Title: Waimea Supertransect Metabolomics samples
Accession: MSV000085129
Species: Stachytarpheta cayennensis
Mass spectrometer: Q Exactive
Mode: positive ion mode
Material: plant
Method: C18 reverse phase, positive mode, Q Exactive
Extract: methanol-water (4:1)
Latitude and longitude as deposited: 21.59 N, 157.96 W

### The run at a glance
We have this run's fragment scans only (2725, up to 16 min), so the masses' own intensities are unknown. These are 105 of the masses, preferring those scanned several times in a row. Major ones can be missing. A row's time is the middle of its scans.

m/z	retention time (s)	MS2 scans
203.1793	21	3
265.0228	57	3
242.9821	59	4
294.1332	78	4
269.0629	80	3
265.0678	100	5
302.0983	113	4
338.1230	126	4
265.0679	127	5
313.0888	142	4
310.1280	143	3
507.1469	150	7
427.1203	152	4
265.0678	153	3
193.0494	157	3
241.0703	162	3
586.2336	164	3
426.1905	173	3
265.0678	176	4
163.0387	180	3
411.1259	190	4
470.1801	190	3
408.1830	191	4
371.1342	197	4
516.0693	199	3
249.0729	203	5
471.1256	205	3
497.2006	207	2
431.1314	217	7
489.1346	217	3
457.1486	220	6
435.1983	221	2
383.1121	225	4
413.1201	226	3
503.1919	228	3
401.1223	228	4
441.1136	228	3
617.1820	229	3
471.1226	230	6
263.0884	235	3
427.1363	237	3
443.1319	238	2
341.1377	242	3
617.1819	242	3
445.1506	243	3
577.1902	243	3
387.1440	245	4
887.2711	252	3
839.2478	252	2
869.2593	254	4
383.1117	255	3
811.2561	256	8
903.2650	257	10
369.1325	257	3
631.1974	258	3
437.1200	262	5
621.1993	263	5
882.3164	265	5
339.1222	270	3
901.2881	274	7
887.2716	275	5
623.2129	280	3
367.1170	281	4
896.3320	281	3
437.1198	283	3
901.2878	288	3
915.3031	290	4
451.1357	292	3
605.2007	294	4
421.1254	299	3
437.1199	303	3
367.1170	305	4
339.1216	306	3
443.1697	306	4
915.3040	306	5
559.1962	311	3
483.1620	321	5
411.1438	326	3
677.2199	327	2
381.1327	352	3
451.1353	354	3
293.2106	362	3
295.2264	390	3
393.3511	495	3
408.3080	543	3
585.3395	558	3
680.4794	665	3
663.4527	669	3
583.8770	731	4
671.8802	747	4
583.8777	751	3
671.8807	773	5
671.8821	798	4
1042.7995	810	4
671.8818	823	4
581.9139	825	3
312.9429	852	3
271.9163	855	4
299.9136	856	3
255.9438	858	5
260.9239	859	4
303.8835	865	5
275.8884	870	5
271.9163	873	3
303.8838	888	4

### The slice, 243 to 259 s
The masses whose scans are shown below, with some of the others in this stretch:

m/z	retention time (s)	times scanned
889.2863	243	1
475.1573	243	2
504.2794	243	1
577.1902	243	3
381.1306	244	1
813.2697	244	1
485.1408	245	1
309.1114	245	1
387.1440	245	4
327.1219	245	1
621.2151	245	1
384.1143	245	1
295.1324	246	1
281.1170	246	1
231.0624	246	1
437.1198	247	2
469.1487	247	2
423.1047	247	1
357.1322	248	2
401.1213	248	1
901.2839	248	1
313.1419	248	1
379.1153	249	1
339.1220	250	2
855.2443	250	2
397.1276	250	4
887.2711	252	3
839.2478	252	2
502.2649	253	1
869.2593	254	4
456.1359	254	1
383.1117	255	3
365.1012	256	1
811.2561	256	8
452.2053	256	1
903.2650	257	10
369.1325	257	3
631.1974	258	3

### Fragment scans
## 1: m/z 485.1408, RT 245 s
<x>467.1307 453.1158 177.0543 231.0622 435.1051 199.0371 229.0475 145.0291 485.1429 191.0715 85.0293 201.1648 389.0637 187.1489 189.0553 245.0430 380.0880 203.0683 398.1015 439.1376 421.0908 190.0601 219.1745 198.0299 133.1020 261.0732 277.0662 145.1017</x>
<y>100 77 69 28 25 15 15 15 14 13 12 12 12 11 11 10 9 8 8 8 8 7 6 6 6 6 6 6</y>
Ion C23H26NaO10+, likely [M+Na]+ of C23H26O10; structure open. A better scan would help confirm this.
Peaks: 485.1429: precursor; 467.1307: C23H24NaO9+ loss of H2O; 453.1158: C22H22NaO9+ loss of CH4O; 439.1376: C22H24NaO8+ loss of CH2O2; 261.0732: C12H14NaO5+; 245.0430: C11H10NaO5+; 231.0622: C11H12NaO4+; 229.0475: C11H10NaO4+; 219.1745: C15H23O+; 203.0683: C10H12NaO3+; 201.1648: C15H21+; 199.0371: C10H8NaO3+; 189.0553: C11H9O3+; 187.1489: C14H19+; 177.0543: C10H9O3+; 145.1017: C11H13+; 145.0291: C9H5O2+; 133.1020: C10H13+; 85.0293: C4H5O2+

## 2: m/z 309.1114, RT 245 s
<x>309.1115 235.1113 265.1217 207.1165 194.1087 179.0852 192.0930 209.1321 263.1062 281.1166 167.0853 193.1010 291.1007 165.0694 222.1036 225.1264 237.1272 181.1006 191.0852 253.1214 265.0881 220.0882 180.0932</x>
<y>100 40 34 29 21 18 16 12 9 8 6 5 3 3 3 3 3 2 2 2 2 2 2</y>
The ion is C19H17O4+.
Peaks: 309.1115: precursor; 281.1166: C18H17O3+ loss of CO; 265.1217: C18H17O2+ loss of CO2; 263.1062: C18H15O2+ loss of CH2O2; 237.1272: C17H17O+ loss of C2O3; 235.1113: C17H15O+ loss of C2H2O3; 209.1321: C16H17+ loss of C3O4; 207.1165: C16H15+ loss of C3H2O4; 194.1087: C15H14+•; 193.1010: C15H13+ loss of C4H4O4; 192.0930: C15H12+•; 191.0852: C15H11+ loss of C4H6O4; 181.1006: C14H13+ loss of C5H4O4; 179.0852: C14H11+ loss of C5H6O4; 167.0853: C13H11+ loss of C6H6O4; 165.0694: C13H9+ loss of C6H8O4

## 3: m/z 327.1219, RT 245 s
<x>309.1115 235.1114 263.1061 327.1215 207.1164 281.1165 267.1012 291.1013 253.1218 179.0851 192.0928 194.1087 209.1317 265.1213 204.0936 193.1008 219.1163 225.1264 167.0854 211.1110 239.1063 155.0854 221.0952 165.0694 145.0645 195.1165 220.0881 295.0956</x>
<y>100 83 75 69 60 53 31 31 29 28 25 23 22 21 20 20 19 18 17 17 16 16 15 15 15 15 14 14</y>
The ion is C19H19O5+.
Chance of each structure: Cc1cc(=O)cc2c3c1C(O)C1C4OC(=O)C(CC2)(C(C)C4O)C31O as [M+H-H2O]+, p=6%; Cc1cc(=O)cc2c3c1C1OC4C(C)C5(CC2)C(=O)OC4C1(O)C35 as [M+H]+, p=5%; Cc1cc(=O)cc2c3c1C(=O)C1C4OC(=O)C(CC2)(C(C)C4O)C31 as [M+H]+, p=4%; other, p=85%
Peaks: 327.1215: precursor; 309.1115: C19H17O4+ loss of H2O; 291.1013: C19H15O3+ loss of 2 H2O; 267.1012: C17H15O3+ loss of C2H4O2; 263.1061: C18H15O2+ loss of CH2O2 + H2O; 253.1218: C17H17O2+ loss of C2H2O3; 239.1063: C16H15O2+ loss of C3H4O3; 235.1114: C17H15O+ loss of C2H4O4; 220.0881: C16H12O+•; 219.1163: C17H15+ loss of C2H4O5; 211.1110: C15H15O+ loss of C4H4O4; 207.1164: C16H15+ loss of C3H4O5; 204.0936: C16H12+•; 195.1165: C15H15+ loss of C4H4O5; 194.1087: C15H14+•; 193.1008: C15H13+ loss of C4H6O5; 192.0928: C15H12+•; 179.0851: C14H11+ loss of C5H8O5; 167.0854: C13H11+ loss of C6H8O5; 165.0694: C13H9+ loss of C6H10O5; 155.0854: C12H11+ loss of C7H8O5; 145.0645: C10H9O+ loss of C9H10O4

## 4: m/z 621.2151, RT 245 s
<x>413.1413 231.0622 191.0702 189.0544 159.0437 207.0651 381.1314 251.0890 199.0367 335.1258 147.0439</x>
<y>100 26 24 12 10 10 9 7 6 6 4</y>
Best ion formula, uncertain: C28H38NaO14+.
Peaks: 413.1413: C17H26NaO10+; 381.1314: C20H22NaO6+; 335.1258: C19H20NaO4+; 251.0890: C11H16NaO5+; 231.0622: C11H12NaO4+; 207.0651: C11H11O4+; 199.0367: C10H8NaO3+; 191.0702: C11H11O3+; 189.0544: C11H9O3+; 159.0437: C10H7O2+; 147.0439: C9H7O2+

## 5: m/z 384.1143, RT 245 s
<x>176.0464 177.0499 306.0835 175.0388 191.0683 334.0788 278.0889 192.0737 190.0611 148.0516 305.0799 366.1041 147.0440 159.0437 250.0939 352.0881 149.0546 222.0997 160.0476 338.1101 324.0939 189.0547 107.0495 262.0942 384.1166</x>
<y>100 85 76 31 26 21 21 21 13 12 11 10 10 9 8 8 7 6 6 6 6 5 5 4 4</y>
The ion is C21H19O7+. What was isolated is the M+1 isotope of that ion.

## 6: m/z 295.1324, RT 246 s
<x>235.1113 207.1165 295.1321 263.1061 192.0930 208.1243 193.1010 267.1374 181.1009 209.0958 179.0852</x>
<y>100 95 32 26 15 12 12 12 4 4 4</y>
The ion is C19H19O3+.
Peaks: 295.1321: precursor; 267.1374: C18H19O2+ loss of CO; 263.1061: C18H15O2+ loss of CH4O; 235.1113: C17H15O+ loss of C2H4O2; 209.0958: C15H13O+ loss of C4H6O2; 208.1243: C16H16+•; 207.1165: C16H15+ loss of C3H4O3; 193.1010: C15H13+ loss of C4H6O3; 192.0930: C15H12+•; 181.1009: C14H13+ loss of C5H6O3; 179.0852: C14H11+ loss of C5H8O3

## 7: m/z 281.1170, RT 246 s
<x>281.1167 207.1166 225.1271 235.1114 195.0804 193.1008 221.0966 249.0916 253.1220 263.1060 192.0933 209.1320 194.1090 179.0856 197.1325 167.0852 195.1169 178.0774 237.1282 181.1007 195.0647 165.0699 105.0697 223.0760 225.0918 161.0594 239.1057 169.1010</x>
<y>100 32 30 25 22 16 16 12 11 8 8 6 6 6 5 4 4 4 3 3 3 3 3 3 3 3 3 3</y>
The ion is C18H17O3+.
Peaks: 281.1167: precursor; 263.1060: C18H15O2+ loss of H2O; 253.1220: C17H17O2+ loss of CO; 249.0916: C17H13O2+ loss of CH4O; 237.1282: C17H17O+ loss of CO2; 235.1114: C17H15O+ loss of CH2O2; 225.1271: C16H17O+ loss of C2O2; 225.0918: C15H13O2+ loss of C3H4O; 223.0760: C15H11O2+ loss of C3H6O; 221.0966: C16H13O+ loss of C2H4O2; 209.1320: C16H17+ loss of C2O3; 207.1166: C16H15+ loss of C2H2O3; 197.1325: C15H17+ loss of C3O3; 195.1169: C15H15+ loss of C3H2O3; 195.0804: C14H11O+ loss of C4H6O2; 194.1090: C15H14+•; 193.1008: C15H13+ loss of C3H4O3; 192.0933: C15H12+•; 181.1007: C14H13+ loss of C4H4O3; 179.0856: C14H11+ loss of C4H6O3; 178.0774: C14H10+•; 169.1010: C13H13+ loss of C5H4O3; 167.0852: C13H11+ loss of C5H6O3; 165.0699: C13H9+ loss of C5H8O3; 161.0594: C10H9O2+ loss of C8H8O; 105.0697: C8H9+ loss of C10H8O3

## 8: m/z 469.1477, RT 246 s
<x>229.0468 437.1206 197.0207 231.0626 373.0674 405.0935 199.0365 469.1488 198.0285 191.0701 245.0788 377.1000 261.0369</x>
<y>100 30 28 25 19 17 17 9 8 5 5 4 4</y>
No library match. Candidate ion formulas, none certain: C23H26NaO9+ 0.08.

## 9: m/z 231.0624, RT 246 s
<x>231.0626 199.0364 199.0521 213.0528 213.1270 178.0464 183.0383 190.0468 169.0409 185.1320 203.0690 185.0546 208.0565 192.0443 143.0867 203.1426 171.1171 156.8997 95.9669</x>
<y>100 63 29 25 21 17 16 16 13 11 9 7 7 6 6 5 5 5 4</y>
Best ion formula, uncertain: C11H12NaO4+. A better scan would help confirm this.

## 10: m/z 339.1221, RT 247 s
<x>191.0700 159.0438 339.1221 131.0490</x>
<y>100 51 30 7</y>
The ion is C20H19O5+.
Peaks: 339.1221: precursor; 191.0700: C11H11O3+ loss of C9H8O2; 159.0438: C10H7O2+ loss of C10H12O3; 131.0490: C9H7O+

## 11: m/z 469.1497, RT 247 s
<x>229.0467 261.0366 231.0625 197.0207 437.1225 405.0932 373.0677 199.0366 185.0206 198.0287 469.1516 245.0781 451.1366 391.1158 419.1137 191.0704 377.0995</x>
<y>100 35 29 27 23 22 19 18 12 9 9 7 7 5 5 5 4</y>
The ion is best explained as C19H18FN10O4+.
Peaks: 469.1516: precursor; 437.1225: C18H14FN10O3+ loss of CH4O; 419.1137: C18H12FN10O2+; 405.0932: C17H11N9O4+•; 261.0366: C9H5N6O4+; 245.0781: C10H9N6O2+; 231.0625: C9H7N6O2+; 229.0467: C9H5N6O2+; 191.0704: C11H11O3+

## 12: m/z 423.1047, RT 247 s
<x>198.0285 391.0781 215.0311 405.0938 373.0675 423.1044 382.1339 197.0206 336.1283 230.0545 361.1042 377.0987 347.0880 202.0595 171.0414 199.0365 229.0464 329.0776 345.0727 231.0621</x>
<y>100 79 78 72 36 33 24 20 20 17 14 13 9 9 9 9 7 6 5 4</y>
Ion C21H20NaO8+, likely [M+Na]+ of C21H20O8; structure open.
Peaks: 423.1044: precursor; 405.0938: C21H18NaO7+ loss of H2O; 361.1042: C20H18NaO5+ loss of CH2O3; 345.0727: C19H14NaO5+ loss of C2H6O3; 231.0621: C11H12NaO4+ loss of C10H8O4; 230.0545: C11H11NaO4+•; 229.0464: C11H10NaO4+ loss of C10H10O4; 215.0311: C10H8NaO4+; 199.0365: C10H8NaO3+; 198.0285: C10H7NaO3+•; 197.0206: C10H6NaO3+; 171.0414: C9H8NaO2+

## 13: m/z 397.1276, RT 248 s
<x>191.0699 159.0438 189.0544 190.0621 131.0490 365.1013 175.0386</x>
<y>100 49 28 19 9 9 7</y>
The ion is C22H21O7+.
Peaks: 365.1013: C21H17O6+ loss of CH4O; 191.0699: C11H11O3+; 190.0621: C11H10O3+•; 189.0544: C11H9O3+; 175.0386: C10H7O3+; 159.0438: C10H7O2+; 131.0490: C9H7O+

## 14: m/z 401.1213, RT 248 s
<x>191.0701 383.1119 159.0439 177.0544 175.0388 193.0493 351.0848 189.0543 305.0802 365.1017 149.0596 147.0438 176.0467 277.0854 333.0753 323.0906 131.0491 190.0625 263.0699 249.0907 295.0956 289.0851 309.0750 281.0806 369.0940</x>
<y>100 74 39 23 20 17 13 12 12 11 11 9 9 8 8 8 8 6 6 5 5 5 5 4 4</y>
Comes out with scan 12, and the two masses fit one molecule, C21H20O8, as [M+Na]+ there and [M+H]+ here. That would make the ion C21H21O8+.
Peaks: 383.1119: C21H19O7+ loss of H2O; 365.1017: C21H17O6+ loss of 2 H2O; 333.0753: C20H13O5+; 305.0802: C19H13O4+; 281.0806: C17H13O4+ loss of C4H8O4; 277.0854: C18H13O3+ loss of C3H8O5; 263.0699: C17H11O3+ loss of C4H10O5; 249.0907: C17H13O2+ loss of C4H8O6; 193.0493: C10H9O4+; 191.0701: C11H11O3+; 189.0543: C11H9O3+; 177.0544: C10H9O3+; 175.0388: C10H7O3+; 159.0439: C10H7O2+; 149.0596: C9H9O2+; 147.0438: C9H7O2+; 131.0491: C9H7O+

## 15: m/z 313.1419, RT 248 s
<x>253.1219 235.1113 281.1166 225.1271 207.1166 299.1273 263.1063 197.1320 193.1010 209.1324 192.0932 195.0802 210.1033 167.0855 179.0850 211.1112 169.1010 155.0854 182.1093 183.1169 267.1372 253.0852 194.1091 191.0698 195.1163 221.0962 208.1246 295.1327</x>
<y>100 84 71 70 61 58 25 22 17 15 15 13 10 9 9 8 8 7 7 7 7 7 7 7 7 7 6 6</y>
Best ion formula, uncertain: C19H21O4+. Possibly formed in the source.
Peaks: 299.1273: C18H19O4+ loss of CH2; 295.1327: C19H19O3+ loss of H2O; 281.1166: C18H17O3+ loss of CH4O; 263.1063: C18H15O2+; 253.1219: C17H17O2+ loss of C2H4O2; 235.1113: C17H15O+ loss of C2H6O3; 225.1271: C16H17O+ loss of C3H4O3; 221.0962: C16H13O+ loss of C3H8O3; 211.1112: C15H15O+ loss of C4H6O3; 209.1324: C16H17+ loss of C3H4O4; 207.1166: C16H15+ loss of C3H6O4; 197.1320: C15H17+ loss of C4H4O4; 195.1163: C15H15+ loss of C4H6O4; 195.0802: C14H11O+ loss of C5H10O3; 193.1010: C15H13+ loss of C4H8O4; 192.0932: C15H12+•; 191.0698: C11H11O3+ loss of C8H10O; 183.1169: C14H15+ loss of C5H6O4; 179.0850: C14H11+ loss of C5H10O4; 169.1010: C13H13+ loss of C6H8O4; 167.0855: C13H11+ loss of C6H10O4; 155.0854: C12H11+ loss of C7H10O4

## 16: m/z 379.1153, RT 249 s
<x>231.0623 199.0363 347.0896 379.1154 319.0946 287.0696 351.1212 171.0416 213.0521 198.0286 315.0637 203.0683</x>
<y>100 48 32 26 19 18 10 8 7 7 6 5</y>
Best ion formula, uncertain: C20H20NaO6+.
Peaks: 379.1154: precursor; 351.1212: C19H20NaO5+ loss of CO; 347.0896: C19H16NaO5+ loss of CH4O; 319.0946: C18H16NaO4+ loss of C2H4O2; 287.0696: C19H11O3+; 231.0623: C11H12NaO4+ loss of C9H8O2; 213.0521: C11H10NaO3+ loss of C9H10O3; 203.0683: C10H12NaO3+ loss of C10H8O3; 199.0363: C10H8NaO3+ loss of C10H12O3; 171.0416: C9H8NaO2+

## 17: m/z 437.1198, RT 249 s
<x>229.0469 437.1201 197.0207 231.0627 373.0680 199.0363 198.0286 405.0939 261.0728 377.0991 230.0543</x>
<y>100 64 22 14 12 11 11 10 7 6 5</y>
Ion C22H22NaO8+, likely [M+Na]+ of C22H22O8; structure open.
Peaks: 437.1201: precursor; 405.0939: C21H18NaO7+ loss of CH4O; 377.0991: C20H18NaO6+ loss of C2H4O2; 261.0728: C12H14NaO5+ loss of C10H8O3; 231.0627: C11H12NaO4+; 229.0469: C11H10NaO4+; 199.0363: C10H8NaO3+; 198.0286: C10H7NaO3+•; 197.0207: C10H6NaO3+

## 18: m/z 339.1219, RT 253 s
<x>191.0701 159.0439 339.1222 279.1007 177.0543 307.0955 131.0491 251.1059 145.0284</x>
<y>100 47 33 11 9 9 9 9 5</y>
The ion is C20H19O5+.
Peaks: 339.1222: precursor; 251.1059: C17H15O2+ loss of C3H4O3; 191.0701: C11H11O3+ loss of C9H8O2; 177.0543: C10H9O3+ loss of C10H10O2; 159.0439: C10H7O2+ loss of C10H12O3; 145.0284: C9H5O2+ loss of C11H14O3; 131.0491: C9H7O+

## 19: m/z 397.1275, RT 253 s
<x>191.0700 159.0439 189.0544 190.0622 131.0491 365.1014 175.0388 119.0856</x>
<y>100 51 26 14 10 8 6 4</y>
The ion is C22H21O7+.
Peaks: 365.1014: C21H17O6+ loss of CH4O; 191.0700: C11H11O3+; 190.0622: C11H10O3+•; 189.0544: C11H9O3+; 175.0388: C10H7O3+; 159.0439: C10H7O2+; 131.0491: C9H7O+; 119.0856: C9H11+

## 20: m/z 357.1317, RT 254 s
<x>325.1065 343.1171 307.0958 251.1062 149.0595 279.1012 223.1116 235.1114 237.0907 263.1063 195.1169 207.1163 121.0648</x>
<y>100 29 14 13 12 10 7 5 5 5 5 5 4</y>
Best ion formula, uncertain: C20H21O6+.
Peaks: 343.1171: C19H19O6+ loss of CH2; 325.1065: C19H17O5+ loss of CH4O; 307.0958: C19H15O4+; 279.1012: C18H15O3+ loss of C2H6O3; 263.1063: C18H15O2+ loss of C2H6O4; 251.1062: C17H15O2+ loss of C3H6O4; 237.0907: C16H13O2+ loss of C4H8O4; 235.1114: C17H15O+ loss of C3H6O5; 223.1116: C16H15O+ loss of C4H6O5; 207.1163: C16H15+ loss of C4H6O6; 195.1169: C15H15+ loss of C5H6O6; 149.0595: C9H9O2+; 121.0648: C8H9O+

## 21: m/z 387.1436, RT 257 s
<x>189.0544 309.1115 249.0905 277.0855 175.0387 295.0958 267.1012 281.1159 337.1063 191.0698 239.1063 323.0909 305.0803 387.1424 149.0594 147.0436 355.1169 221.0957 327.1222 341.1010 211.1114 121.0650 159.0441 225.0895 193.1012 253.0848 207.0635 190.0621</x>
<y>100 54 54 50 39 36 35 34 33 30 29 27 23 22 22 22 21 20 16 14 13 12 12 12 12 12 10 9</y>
Best ion formula, uncertain: C21H23O7+.
Chance of each structure for C21H22O7 [M+H]+: C=C1C(=O)C23CC1(OC)CCC2C12C=CC(=O)C(C)(C(=O)O1)C2C3C(=O)OC, p=14%; other, p=86%
Peaks: 387.1424: precursor; 327.1222: C19H19O5+ loss of C2H4O2; 323.0909: C19H15O5+; 309.1115: C19H17O4+ loss of C2H6O3; 305.0803: C19H13O4+; 277.0855: C18H13O3+; 267.1012: C17H15O3+ loss of C4H8O4; 249.0905: C17H13O2+ loss of C4H10O5; 239.1063: C16H15O2+ loss of C5H8O5; 221.0957: C16H13O+ loss of C5H10O6; 211.1114: C15H15O+ loss of C6H8O6; 193.1012: C15H13+ loss of C6H10O7; 191.0698: C11H11O3+ loss of C10H12O4; 189.0544: C11H9O3+ loss of C10H14O4; 175.0387: C10H7O3+; 159.0441: C10H7O2+; 149.0594: C9H9O2+; 147.0436: C9H7O2+; 121.0650: C8H9O+

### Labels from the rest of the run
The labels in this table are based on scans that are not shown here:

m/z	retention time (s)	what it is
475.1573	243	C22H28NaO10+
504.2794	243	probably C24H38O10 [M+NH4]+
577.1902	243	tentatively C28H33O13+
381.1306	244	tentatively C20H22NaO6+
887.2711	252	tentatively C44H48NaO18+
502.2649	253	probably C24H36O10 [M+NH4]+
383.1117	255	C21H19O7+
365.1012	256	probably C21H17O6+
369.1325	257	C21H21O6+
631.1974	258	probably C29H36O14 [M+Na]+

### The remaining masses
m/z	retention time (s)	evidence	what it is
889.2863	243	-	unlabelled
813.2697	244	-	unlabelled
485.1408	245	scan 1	probably C23H26O10 [M+Na]+
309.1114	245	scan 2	C19H17O4+
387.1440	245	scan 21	tentatively C21H23O7+
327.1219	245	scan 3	C19H19O5+
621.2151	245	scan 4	tentatively C28H38NaO14+
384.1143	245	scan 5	perhaps an isotope peak of C21H19O7+
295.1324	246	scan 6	C19H19O3+
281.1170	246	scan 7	C18H17O3+
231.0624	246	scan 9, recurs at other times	tentatively C11H12NaO4+ (perhaps background, or a peak's tail)
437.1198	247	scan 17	probably C22H22O8 [M+Na]+
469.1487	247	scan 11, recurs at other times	C19H18FN10O4+ (perhaps background, or a peak's tail)
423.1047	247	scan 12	probably C21H20O8 [M+Na]+
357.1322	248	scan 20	tentatively C20H21O6+
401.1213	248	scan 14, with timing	probably [M+H]+ of the molecule that gives 423.1047 (C21H20O8)
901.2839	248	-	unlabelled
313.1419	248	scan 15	tentatively C19H21O4+
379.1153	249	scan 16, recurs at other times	tentatively C20H20NaO6+ (perhaps background, or a peak's tail)
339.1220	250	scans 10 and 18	C20H19O5+
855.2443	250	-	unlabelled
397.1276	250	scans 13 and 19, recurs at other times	C22H21O7+ (perhaps background, or a peak's tail)
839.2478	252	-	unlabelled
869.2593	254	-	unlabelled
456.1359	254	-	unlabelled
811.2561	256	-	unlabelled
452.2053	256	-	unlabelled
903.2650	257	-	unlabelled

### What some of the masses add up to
- At 247 s, 2 masses probably come from one molecule, C21H20O8: 423.1047 [M+Na]+ and 401.1213 [M+H]+.